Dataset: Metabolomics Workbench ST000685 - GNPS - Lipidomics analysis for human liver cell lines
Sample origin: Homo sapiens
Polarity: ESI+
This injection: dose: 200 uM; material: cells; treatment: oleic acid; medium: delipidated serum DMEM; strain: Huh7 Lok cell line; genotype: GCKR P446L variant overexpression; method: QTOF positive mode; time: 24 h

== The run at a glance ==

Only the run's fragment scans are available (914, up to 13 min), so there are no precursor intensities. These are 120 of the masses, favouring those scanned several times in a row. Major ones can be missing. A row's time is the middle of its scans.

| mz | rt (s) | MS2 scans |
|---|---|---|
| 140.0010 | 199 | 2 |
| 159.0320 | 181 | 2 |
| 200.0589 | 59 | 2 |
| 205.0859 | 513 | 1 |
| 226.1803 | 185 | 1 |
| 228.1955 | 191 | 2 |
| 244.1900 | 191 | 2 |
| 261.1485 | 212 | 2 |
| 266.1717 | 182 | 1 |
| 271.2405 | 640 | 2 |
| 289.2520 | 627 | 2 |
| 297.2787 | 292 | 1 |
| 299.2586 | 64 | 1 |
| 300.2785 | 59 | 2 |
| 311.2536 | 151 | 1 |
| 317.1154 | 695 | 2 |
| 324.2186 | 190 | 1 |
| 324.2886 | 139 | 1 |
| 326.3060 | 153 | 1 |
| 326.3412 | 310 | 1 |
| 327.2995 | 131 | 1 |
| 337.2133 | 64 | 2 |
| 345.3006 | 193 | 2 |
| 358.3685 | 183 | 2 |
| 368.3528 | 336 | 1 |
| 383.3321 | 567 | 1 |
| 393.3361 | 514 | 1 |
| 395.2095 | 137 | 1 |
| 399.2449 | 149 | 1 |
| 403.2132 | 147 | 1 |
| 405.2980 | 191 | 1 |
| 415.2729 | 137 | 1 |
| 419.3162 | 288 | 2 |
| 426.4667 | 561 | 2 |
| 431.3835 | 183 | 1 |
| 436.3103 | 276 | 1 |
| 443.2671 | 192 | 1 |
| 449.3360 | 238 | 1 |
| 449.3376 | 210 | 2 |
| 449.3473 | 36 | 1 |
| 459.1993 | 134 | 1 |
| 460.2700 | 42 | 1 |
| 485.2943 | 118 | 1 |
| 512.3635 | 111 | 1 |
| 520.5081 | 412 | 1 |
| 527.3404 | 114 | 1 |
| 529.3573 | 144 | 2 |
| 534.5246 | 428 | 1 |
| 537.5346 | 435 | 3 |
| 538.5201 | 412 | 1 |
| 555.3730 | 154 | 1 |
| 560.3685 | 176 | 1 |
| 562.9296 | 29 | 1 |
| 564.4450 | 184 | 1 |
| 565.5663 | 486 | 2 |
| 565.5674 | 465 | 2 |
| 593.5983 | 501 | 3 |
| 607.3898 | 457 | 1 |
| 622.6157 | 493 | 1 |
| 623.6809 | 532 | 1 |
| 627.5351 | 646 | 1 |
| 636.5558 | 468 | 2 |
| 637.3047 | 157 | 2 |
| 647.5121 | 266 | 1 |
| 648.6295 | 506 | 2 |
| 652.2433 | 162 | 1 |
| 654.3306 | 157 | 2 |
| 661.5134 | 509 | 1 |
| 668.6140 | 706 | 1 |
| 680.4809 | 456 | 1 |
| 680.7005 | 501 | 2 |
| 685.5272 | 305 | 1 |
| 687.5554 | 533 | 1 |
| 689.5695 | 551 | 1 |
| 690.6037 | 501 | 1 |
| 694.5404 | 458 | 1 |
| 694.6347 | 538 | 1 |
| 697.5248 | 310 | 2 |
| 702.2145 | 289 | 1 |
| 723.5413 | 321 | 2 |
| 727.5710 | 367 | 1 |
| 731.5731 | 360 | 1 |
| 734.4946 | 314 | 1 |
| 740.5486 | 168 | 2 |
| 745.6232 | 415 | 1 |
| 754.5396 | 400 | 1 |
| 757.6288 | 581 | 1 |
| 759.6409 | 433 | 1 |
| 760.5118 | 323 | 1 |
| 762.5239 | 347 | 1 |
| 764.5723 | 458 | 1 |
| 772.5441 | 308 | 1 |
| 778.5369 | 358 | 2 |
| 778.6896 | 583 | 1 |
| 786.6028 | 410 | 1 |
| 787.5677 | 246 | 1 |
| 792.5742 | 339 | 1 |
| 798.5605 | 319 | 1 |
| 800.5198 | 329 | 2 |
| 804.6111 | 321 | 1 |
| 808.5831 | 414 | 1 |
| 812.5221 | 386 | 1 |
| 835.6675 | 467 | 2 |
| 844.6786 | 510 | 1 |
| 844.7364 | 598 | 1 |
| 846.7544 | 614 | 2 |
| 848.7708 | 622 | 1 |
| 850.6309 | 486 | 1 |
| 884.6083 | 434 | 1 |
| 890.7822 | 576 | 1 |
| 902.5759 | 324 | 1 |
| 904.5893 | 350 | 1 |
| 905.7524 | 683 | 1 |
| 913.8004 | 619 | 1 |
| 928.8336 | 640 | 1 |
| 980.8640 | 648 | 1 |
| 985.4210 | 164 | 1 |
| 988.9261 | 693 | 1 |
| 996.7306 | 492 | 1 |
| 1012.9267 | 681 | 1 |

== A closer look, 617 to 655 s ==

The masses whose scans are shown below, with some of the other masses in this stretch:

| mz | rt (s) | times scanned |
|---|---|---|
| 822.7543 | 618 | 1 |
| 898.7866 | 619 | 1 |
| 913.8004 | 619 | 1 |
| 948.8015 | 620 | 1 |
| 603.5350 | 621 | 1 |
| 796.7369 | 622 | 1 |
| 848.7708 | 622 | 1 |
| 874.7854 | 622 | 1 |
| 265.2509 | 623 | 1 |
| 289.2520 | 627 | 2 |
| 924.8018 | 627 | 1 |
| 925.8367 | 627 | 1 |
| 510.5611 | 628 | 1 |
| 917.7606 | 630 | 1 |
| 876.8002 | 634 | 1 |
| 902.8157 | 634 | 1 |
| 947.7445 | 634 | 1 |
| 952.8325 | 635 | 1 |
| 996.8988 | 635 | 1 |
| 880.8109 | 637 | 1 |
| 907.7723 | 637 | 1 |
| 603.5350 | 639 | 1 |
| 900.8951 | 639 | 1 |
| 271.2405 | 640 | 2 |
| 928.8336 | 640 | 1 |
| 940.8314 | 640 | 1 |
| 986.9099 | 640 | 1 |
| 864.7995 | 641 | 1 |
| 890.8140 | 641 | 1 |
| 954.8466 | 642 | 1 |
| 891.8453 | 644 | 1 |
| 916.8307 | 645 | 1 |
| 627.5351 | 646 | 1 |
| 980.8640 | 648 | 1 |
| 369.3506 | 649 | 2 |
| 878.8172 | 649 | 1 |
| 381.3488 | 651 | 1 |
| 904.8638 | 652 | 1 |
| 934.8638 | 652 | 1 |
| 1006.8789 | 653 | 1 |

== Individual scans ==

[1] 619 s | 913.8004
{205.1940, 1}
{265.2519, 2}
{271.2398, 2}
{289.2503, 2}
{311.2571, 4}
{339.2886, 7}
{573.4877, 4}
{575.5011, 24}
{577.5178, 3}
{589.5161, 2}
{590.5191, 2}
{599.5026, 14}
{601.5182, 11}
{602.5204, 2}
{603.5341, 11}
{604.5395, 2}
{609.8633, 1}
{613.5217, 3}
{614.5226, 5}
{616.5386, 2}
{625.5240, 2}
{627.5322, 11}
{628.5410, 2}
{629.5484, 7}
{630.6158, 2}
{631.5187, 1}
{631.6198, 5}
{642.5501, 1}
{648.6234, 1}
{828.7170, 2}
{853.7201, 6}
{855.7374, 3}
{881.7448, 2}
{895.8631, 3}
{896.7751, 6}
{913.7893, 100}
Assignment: Best ion formula, uncertain: C57H105N2O6+. Another ion of the same compound would help confirm this. Confidence 0.87.
Peak formulas, by exact mass: 913.7893 C57H105N2O6+ (precursor); 855.7374 C55H99O6+ loss of C2H6N2; 853.7201 C55H97O6+ loss of C2H8N2; 828.7170 C56H94NO3+; 648.6234 C42H82NO3+; 631.6198 C46H79+; 630.6158 C42H80NO2+; 628.5410 C41H72O4+•; 603.5341 C39H71O4+; 601.5182 C39H69O4+; 599.5026 C39H67O4+; 577.5178 C37H69O4+; 573.4877 C37H65O4+; 339.2886 C21H39O3+; 311.2571 C19H35O3+; 289.2503 C20H33O+; 271.2398 C20H31+; 265.2519 C18H33O+; 205.1940 C15H25+

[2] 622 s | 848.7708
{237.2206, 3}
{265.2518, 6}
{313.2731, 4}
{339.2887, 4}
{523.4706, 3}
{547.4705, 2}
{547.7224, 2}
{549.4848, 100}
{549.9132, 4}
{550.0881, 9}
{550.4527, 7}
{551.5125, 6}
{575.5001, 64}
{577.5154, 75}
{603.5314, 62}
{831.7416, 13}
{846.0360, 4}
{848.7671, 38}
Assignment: Lipid: TG 50:2 (C53H98O6, [M+NH4]+).
Peak formulas, by exact mass: 848.7671 C53H102NO6+ (precursor); 831.7416 C53H99O6+ loss of NH3; 603.5314 C39H71O4+; 577.5154 C37H69O4+; 575.5001 C37H67O4+; 549.4848 C35H65O4+; 339.2887 C21H39O3+; 265.2518 C18H33O+

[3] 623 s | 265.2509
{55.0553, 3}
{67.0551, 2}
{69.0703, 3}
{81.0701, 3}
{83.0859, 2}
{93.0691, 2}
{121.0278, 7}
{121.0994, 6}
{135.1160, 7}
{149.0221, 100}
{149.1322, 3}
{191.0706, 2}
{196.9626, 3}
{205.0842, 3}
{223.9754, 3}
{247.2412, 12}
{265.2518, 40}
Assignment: The ion is C18H33O+. Much of the strong signal is not assigned to this ion.

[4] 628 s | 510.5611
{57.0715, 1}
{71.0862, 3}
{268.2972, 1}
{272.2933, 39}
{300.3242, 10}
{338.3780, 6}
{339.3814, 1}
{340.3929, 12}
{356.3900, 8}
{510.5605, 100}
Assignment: Likely formula C34H72NO ([M]+, ion C34H72NO+). Confidence 0.76.
Peak formulas, by exact mass: 510.5605 C34H72NO+ (precursor); 340.3929 C23H50N+; 338.3780 C23H48N+; 300.3242 C19H42NO+; 272.2933 C17H38NO+; 71.0862 C5H11+
Ranked candidates for C34H72NO [M]+: 0.14 CCCCCCCCCCCCCCCCC[N+](CCO)(CCCC)CCCCCCCCCCC (in silico); 0.86 other

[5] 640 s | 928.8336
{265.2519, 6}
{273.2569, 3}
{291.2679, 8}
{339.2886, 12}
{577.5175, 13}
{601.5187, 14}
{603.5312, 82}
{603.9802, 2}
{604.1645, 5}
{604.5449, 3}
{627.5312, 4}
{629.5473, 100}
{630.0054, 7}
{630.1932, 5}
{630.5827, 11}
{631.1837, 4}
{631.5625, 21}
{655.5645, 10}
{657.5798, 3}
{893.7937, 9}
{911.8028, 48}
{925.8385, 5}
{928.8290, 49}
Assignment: Lipid: TG 56:4 (C59H106O6, [M+NH4]+).
Peak formulas, by exact mass: 928.8290 C59H110NO6+ (precursor); 911.8028 C59H107O6+ loss of NH3; 893.7937 C59H105O5+ loss of H2O + NH3; 655.5645 C43H75O4+; 631.5625 C41H75O4+; 630.5827 C41H76NO3+; 629.5473 C41H73O4+; 603.5312 C39H71O4+; 601.5187 C39H69O4+; 577.5175 C37H69O4+; 339.2886 C21H39O3+; 291.2679 C20H35O+; 265.2519 C18H33O+

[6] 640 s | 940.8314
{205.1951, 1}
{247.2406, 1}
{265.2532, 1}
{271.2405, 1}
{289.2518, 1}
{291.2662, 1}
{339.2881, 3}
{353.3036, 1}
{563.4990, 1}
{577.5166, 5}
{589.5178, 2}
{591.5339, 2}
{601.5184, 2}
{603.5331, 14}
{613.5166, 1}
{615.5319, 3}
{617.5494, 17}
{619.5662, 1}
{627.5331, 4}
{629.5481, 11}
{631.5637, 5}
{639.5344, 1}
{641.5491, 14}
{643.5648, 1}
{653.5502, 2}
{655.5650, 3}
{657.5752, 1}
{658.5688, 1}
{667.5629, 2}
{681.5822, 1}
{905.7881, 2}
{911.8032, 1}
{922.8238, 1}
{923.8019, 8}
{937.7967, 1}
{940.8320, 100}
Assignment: Lipid: TG 57:5 (C60H106O6, [M+NH4]+).
Peak formulas, by exact mass: 940.8320 C60H110NO6+ (precursor); 923.8019 C60H107O6+ loss of NH3; 922.8238 C60H108NO5+ loss of H2O; 911.8032 C59H107O6+ loss of CH3N; 905.7881 C60H105O5+ loss of H2O + NH3; 667.5629 C44H75O4+; 657.5752 C43H77O4+; 655.5650 C43H75O4+; 653.5502 C43H73O4+; 643.5648 C42H75O4+; 641.5491 C42H73O4+; 631.5637 C41H75O4+; 629.5481 C41H73O4+; 627.5331 C41H71O4+; 619.5662 C40H75O4+; 617.5494 C40H73O4+; 615.5319 C40H71O4+; 613.5166 C40H69O4+; 603.5331 C39H71O4+; 601.5184 C39H69O4+; 591.5339 C38H71O4+; 589.5178 C38H69O4+; 577.5166 C37H69O4+; 563.4990 C36H67O4+; 339.2881 C21H39O3+; 289.2518 C20H33O+; 271.2405 C20H31+; 265.2532 C18H33O+

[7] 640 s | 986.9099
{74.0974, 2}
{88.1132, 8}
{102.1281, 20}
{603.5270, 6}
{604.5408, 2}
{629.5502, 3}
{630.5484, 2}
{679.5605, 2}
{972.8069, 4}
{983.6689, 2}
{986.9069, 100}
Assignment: The ion is C63H120NO6+. Confidence 0.97. Likely class: Glycerolipids. This scan alone may not settle the call.
Peak formulas, by exact mass: 986.9069 C63H120NO6+ (precursor); 629.5502 C41H73O4+; 604.5408 C39H72O4+•

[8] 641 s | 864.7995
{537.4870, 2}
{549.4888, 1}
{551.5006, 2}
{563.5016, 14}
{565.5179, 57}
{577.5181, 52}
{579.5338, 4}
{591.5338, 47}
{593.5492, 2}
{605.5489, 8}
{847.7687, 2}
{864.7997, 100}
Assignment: Lipid: TG 51:1 (C54H102O6, [M+NH4]+).
Peak formulas, by exact mass: 864.7997 C54H106NO6+ (precursor); 605.5489 C39H73O4+; 593.5492 C38H73O4+; 591.5338 C38H71O4+; 579.5338 C37H71O4+; 577.5181 C37H69O4+; 565.5179 C36H69O4+; 563.5016 C36H67O4+

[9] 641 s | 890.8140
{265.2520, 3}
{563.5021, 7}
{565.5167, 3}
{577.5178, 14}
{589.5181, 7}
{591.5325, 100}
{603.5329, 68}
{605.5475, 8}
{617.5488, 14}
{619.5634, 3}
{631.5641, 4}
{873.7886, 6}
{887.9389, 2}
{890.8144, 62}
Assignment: Level 3: TG 53:2 | C56H104O6 | [M+NH4]+.
Peak formulas, by exact mass: 890.8144 C56H108NO6+ (precursor); 873.7886 C56H105O6+ loss of NH3; 631.5641 C41H75O4+; 617.5488 C40H73O4+; 605.5475 C39H73O4+; 603.5329 C39H71O4+; 591.5325 C38H71O4+; 589.5181 C38H69O4+; 577.5178 C37H69O4+; 563.5021 C36H67O4+

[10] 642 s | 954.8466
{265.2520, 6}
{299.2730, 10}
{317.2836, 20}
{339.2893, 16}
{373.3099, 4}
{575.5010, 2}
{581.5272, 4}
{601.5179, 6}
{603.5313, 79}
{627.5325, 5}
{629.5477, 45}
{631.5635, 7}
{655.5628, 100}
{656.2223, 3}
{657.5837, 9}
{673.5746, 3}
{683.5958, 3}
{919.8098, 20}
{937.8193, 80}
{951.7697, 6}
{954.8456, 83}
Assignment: triacylglycerol; TG 58:5; C61H108O6; [M+NH4]+. Only the total of carbons and double bonds is known.
Peak formulas, by exact mass: 954.8456 C61H112NO6+ (precursor); 937.8193 C61H109O6+ loss of NH3; 919.8098 C61H107O5+ loss of H2O + NH3; 657.5837 C43H77O4+; 655.5628 C43H75O4+; 631.5635 C41H75O4+; 629.5477 C41H73O4+; 627.5325 C41H71O4+; 603.5313 C39H71O4+; 601.5179 C39H69O4+; 339.2893 C21H39O3+; 317.2836 C22H37O+; 299.2730 C22H35+; 265.2520 C18H33O+

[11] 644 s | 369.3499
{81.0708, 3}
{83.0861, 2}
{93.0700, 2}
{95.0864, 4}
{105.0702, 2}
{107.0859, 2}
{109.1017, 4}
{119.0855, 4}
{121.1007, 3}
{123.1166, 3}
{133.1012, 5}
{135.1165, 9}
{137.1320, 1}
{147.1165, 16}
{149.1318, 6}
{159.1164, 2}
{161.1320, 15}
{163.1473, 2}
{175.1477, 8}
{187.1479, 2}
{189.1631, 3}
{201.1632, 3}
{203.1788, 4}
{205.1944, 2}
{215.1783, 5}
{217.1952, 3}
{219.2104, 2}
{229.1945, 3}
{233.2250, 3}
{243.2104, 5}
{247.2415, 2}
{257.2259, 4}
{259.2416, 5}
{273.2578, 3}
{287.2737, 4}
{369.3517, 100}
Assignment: The ion is C27H45+. Confidence 1.00.
Peak formulas, by exact mass: 369.3517 C27H45+ (precursor); 287.2737 C21H35+ loss of C6H10; 273.2578 C20H33+ loss of C7H12; 259.2416 C19H31+; 257.2259 C19H29+; 247.2415 C18H31+; 243.2104 C18H27+; 233.2250 C17H29+; 229.1945 C17H25+; 219.2104 C16H27+; 217.1952 C16H25+; 215.1783 C16H23+; 205.1944 C15H25+; 203.1788 C15H23+; 201.1632 C15H21+; 189.1631 C14H21+; 187.1479 C14H19+; 175.1477 C13H19+; 163.1473 C12H19+; 161.1320 C12H17+; 159.1164 C12H15+; 149.1318 C11H17+; 147.1165 C11H15+; 137.1320 C10H17+; 135.1165 C10H15+; 133.1012 C10H13+; 123.1166 C9H15+; 121.1007 C9H13+; 119.0855 C9H11+; 109.1017 C8H13+; 107.0859 C8H11+; 105.0702 C8H9+; 93.0700 C7H9+; 83.0861 C6H11+

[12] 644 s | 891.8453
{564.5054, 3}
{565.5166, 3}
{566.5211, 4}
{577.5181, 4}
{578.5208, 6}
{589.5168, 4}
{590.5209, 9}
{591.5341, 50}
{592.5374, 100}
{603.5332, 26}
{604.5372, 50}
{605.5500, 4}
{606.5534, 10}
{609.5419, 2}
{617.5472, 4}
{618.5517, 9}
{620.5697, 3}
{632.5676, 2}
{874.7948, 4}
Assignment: Formula only (level 4): C56H107NO5, [M+NH4]+.
Peak formulas, by exact mass: 605.5500 C39H73O4+; 604.5372 C39H72O4+•; 591.5341 C38H71O4+

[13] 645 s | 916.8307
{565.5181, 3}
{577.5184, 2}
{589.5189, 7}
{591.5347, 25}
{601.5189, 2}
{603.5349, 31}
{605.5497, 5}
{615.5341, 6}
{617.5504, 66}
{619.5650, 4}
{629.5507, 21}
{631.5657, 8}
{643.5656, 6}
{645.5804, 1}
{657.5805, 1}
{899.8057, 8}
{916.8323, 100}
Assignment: triacylglycerol; TG 55:3; C58H106O6; [M+NH4]+.
Peak formulas, by exact mass: 916.8323 C58H110NO6+ (precursor); 899.8057 C58H107O6+ loss of NH3; 643.5656 C42H75O4+; 631.5657 C41H75O4+; 629.5507 C41H73O4+; 619.5650 C40H75O4+; 617.5504 C40H73O4+; 615.5341 C40H71O4+; 605.5497 C39H73O4+; 603.5349 C39H71O4+; 591.5347 C38H71O4+; 589.5189 C38H69O4+; 565.5181 C36H69O4+

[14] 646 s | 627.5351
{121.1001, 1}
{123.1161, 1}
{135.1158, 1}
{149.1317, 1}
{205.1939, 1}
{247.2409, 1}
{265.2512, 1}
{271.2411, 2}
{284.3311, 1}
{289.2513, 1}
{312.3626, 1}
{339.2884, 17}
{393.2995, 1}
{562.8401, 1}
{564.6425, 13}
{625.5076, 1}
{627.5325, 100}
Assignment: Best ion formula, uncertain: C41H71O4+. Confidence 0.73.
Peak formulas, by exact mass: 627.5325 C41H71O4+ (precursor); 393.2995 C24H41O4+; 339.2884 C21H39O3+; 271.2411 C20H31+; 265.2512 C18H33O+; 247.2409 C18H31+; 205.1939 C15H25+; 135.1158 C10H15+; 121.1001 C9H13+

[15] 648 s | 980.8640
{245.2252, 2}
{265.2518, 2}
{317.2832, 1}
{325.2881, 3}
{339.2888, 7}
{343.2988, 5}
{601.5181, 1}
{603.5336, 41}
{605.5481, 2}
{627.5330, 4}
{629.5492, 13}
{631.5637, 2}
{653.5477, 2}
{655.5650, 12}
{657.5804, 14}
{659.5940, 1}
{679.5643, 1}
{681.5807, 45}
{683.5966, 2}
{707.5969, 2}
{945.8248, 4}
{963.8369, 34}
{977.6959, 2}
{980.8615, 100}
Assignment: [M+NH4]+ of TG 60:6, C63H110O6 (rule-based lipid annotation).
Peak formulas, by exact mass: 980.8615 C63H114NO6+ (precursor); 963.8369 C63H111O6+ loss of NH3; 945.8248 C63H109O5+ loss of H2O + NH3; 681.5807 C45H77O4+; 657.5804 C43H77O4+; 655.5650 C43H75O4+; 653.5477 C43H73O4+; 631.5637 C41H75O4+; 629.5492 C41H73O4+; 627.5330 C41H71O4+; 605.5481 C39H73O4+; 603.5336 C39H71O4+; 343.2988 C24H39O+; 339.2888 C21H39O3+; 325.2881 C24H37+

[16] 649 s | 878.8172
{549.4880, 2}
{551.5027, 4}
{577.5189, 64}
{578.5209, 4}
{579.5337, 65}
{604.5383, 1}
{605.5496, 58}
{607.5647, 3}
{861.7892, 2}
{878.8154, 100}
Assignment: Level 3: TG 52:1 | C55H104O6 | [M+NH4]+.
Peak formulas, by exact mass: 878.8154 C55H108NO6+ (precursor); 607.5647 C39H75O4+; 605.5496 C39H73O4+; 579.5337 C37H71O4+; 577.5189 C37H69O4+; 551.5027 C35H67O4+

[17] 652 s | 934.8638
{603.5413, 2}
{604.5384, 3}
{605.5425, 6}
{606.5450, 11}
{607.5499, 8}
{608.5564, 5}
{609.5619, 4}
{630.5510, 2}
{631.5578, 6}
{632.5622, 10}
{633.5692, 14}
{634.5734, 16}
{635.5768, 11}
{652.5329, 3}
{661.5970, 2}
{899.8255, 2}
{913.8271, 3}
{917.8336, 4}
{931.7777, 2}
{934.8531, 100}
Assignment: Losses from the precursor: NH3 to 917.8336, H2O + NH3 to 899.8255. Formula: undetermined. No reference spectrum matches.

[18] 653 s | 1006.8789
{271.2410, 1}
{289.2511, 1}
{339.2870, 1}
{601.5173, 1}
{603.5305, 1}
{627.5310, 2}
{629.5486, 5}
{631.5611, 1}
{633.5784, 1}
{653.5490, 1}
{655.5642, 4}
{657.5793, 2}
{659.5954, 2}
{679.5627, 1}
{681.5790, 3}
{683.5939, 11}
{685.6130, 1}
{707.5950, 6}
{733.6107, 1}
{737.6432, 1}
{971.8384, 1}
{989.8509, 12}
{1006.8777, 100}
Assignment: Level 3: TG 62:7 | C65H112O6 | [M+NH4]+. Sum composition; the individual chains are not resolved.
Peak formulas, by exact mass: 1006.8777 C65H116NO6+ (precursor); 989.8509 C65H113O6+ loss of NH3; 971.8384 C65H111O5+ loss of H2O + NH3; 737.6432 C49H85O4+; 733.6107 C49H81O4+; 707.5950 C47H79O4+; 685.6130 C45H81O4+; 683.5939 C45H79O4+; 681.5790 C45H77O4+; 679.5627 C45H75O4+; 659.5954 C43H79O4+; 657.5793 C43H77O4+; 655.5642 C43H75O4+; 653.5490 C43H73O4+; 633.5784 C41H77O4+; 631.5611 C41H75O4+; 629.5486 C41H73O4+; 627.5310 C41H71O4+; 603.5305 C39H71O4+; 601.5173 C39H69O4+; 339.2870 C21H39O3+; 289.2511 C20H33O+; 271.2410 C20H31+

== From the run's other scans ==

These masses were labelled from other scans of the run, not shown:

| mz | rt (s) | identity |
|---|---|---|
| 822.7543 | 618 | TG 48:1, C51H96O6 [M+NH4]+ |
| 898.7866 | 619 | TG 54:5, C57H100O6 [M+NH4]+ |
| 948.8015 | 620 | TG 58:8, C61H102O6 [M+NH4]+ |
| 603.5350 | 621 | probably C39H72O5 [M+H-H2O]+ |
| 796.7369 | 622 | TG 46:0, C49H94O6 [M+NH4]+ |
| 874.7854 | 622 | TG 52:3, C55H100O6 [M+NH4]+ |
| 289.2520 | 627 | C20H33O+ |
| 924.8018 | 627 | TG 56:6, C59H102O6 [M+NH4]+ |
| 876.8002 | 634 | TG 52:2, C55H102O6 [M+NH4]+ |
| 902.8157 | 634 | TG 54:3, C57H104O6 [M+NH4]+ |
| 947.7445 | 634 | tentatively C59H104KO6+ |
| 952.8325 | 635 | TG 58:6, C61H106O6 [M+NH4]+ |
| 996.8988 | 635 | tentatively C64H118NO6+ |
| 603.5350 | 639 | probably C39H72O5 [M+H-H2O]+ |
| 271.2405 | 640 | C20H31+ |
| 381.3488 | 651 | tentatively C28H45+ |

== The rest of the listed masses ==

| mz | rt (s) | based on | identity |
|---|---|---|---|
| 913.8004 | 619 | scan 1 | tentatively C57H105N2O6+ |
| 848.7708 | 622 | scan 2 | TG 50:2, C53H98O6 [M+NH4]+ |
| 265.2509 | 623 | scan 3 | probably C18H33O+ (the spectrum may be mixed) |
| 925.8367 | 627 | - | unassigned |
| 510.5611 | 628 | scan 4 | probably C34H72NO [M]+ |
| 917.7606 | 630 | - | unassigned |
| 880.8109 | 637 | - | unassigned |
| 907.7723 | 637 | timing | probably [M+Na]+ of the molecule that gives 902.8157 (TG 54:3) |
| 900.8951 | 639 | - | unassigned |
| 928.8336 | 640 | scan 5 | TG 56:4, C59H106O6 [M+NH4]+ |
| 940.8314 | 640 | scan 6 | TG 57:5, C60H106O6 [M+NH4]+ |
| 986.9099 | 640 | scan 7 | probably C63H120NO6+ |
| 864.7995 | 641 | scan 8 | TG 51:1, C54H102O6 [M+NH4]+ |
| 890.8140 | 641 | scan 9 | TG 53:2, C56H104O6 [M+NH4]+ |
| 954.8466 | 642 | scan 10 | TG 58:5, C61H108O6 [M+NH4]+ |
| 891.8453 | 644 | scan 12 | probably C56H107NO5 [M+NH4]+ |
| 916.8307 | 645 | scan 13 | TG 55:3, C58H106O6 [M+NH4]+ |
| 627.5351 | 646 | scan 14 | tentatively C41H71O4+ |
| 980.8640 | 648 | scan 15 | TG 60:6, C63H110O6 [M+NH4]+ |
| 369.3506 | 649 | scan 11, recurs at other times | C27H45+ (perhaps background, or a peak's tail) |
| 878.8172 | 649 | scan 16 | TG 52:1, C55H104O6 [M+NH4]+ |
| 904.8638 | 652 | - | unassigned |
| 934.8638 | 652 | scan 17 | unassigned |
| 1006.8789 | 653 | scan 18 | TG 62:7, C65H112O6 [M+NH4]+ |

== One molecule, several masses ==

- At 634 s, 2 masses probably come from one molecule, TG 54:3 (C57H104O6): 902.8157 [M+NH4]+ and 907.7723 [M+Na]+.